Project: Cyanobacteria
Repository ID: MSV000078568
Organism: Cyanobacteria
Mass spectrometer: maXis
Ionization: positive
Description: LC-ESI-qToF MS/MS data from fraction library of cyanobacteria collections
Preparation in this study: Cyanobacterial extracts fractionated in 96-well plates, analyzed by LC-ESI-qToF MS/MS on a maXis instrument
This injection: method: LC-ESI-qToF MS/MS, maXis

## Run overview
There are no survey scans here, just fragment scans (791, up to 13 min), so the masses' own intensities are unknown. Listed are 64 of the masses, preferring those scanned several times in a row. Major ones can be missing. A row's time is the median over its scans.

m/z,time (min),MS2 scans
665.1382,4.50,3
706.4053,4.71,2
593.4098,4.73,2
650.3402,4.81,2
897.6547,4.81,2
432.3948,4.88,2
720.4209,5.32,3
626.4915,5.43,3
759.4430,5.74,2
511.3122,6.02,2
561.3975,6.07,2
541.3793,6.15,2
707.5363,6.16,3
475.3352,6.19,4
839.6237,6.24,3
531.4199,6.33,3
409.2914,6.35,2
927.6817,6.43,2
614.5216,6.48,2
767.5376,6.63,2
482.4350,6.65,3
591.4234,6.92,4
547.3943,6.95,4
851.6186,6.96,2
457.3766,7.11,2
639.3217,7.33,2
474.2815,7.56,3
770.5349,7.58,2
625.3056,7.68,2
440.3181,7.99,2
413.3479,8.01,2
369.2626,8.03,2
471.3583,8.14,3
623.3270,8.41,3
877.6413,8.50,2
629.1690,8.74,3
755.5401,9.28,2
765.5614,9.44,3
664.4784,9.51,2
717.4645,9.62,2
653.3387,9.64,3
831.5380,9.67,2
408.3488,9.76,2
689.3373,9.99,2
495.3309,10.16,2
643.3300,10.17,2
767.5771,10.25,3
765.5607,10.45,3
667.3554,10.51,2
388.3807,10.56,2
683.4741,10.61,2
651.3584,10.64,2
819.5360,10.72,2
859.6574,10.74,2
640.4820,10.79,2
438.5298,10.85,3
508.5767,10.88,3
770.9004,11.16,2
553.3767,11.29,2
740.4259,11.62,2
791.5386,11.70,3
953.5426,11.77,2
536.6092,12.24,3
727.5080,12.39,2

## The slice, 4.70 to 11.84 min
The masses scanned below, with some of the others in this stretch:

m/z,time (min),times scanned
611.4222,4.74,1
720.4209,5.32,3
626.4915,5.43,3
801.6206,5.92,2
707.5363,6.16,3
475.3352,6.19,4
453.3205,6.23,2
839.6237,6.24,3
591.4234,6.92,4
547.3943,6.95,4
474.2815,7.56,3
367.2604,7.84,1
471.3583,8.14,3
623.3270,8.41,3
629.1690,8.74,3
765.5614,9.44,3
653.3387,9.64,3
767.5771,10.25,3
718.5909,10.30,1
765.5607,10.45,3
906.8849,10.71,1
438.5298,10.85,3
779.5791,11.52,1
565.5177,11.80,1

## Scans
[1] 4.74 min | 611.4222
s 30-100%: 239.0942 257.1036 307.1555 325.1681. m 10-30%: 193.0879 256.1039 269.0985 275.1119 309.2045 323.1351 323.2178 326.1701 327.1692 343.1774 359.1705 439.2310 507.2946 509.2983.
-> Best ion formula, uncertain: C33H56N4NaO5+. This ion alone may not settle the call. Estimated probability 0.66.
Fragment ions:
  239.0942 = C13H11N4O+
  256.1039 = C12H15N3NaO2+
  439.2310 = C22H32N4NaO4+
  509.2983 = C28H42N2NaO5+

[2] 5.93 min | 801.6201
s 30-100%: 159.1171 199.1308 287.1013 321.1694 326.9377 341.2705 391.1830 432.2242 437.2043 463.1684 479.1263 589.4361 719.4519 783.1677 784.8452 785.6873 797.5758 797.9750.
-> Best ion formula, uncertain: C45H87NO8P+. What was isolated is the M+1 isotope of that ion.

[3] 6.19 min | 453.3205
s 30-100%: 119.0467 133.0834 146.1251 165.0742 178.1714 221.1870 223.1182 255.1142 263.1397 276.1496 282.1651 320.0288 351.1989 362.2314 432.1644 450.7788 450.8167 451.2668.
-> Best ion formula, uncertain: C26H45O6+. This ion alone may not settle the call.

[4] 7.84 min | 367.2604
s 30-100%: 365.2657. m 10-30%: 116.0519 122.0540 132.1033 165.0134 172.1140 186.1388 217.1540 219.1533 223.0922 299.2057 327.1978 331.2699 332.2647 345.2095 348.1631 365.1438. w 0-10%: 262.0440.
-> Best ion formula, uncertain: C23H36NaO2+. This ion alone may not settle the call.

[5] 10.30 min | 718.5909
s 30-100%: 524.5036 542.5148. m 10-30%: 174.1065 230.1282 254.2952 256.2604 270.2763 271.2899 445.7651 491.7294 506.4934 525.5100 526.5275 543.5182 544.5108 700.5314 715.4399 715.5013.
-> Best ion formula, uncertain: C44H82KNNaO2+. This ion alone may not settle the call. Estimated probability 0.84.
Fragment ions:
  256.2604 = C16H34NO+
  270.2763 = C17H36NO+
  506.4934 = C31H65NNaO2+
  526.5275 = C35H69NNa+
  544.5108 = C34H67NNaO2+

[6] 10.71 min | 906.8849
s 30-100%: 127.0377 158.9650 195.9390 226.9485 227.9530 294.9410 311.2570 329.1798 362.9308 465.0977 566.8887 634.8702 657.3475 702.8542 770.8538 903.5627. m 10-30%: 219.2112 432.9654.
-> Best ion formula, uncertain: C58H116NO5+. Some main peaks are unassigned, so the spectrum may be mixed.

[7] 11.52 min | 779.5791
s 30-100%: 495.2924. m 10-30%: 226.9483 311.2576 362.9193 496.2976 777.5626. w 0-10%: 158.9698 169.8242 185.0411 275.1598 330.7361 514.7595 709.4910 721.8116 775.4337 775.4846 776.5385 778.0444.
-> Best ion formula, uncertain: C42H84O10P+. This scan alone may not settle the call.

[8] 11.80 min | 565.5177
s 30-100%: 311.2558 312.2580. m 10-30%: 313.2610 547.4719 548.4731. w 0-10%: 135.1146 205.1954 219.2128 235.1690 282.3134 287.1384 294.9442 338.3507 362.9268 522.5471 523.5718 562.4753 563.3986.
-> Best ion formula, uncertain: C36H69O4+. Estimated probability 0.58.
Fragment ions:
  205.1954 = C15H25+
  219.2128 = C16H27+
  235.1690 = C15H23O2+
  311.2558 = C19H35O3+

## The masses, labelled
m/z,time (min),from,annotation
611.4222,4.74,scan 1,tentatively C33H56N4NaO5+
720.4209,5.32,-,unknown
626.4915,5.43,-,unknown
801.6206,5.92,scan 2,perhaps an isotope peak of C45H87NO8P+
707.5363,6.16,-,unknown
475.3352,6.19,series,"probably an ethoxylated polymer, one of a series 44.026 Da apart in neutral mass"
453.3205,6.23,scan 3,"tentatively C26H45O6+, in a PEG-type series, so probably a contaminant"
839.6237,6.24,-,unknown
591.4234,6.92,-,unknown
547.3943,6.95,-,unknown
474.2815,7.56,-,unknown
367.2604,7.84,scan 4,tentatively C23H36NaO2+
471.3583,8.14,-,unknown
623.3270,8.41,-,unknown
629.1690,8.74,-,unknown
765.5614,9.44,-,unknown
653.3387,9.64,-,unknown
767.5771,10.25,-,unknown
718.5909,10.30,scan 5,tentatively C44H82KNNaO2+
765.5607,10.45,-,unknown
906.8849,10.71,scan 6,tentatively C58H116NO5+ (the spectrum may be mixed)
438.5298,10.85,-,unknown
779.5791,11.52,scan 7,tentatively C42H84O10P+
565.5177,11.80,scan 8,tentatively C36H69O4+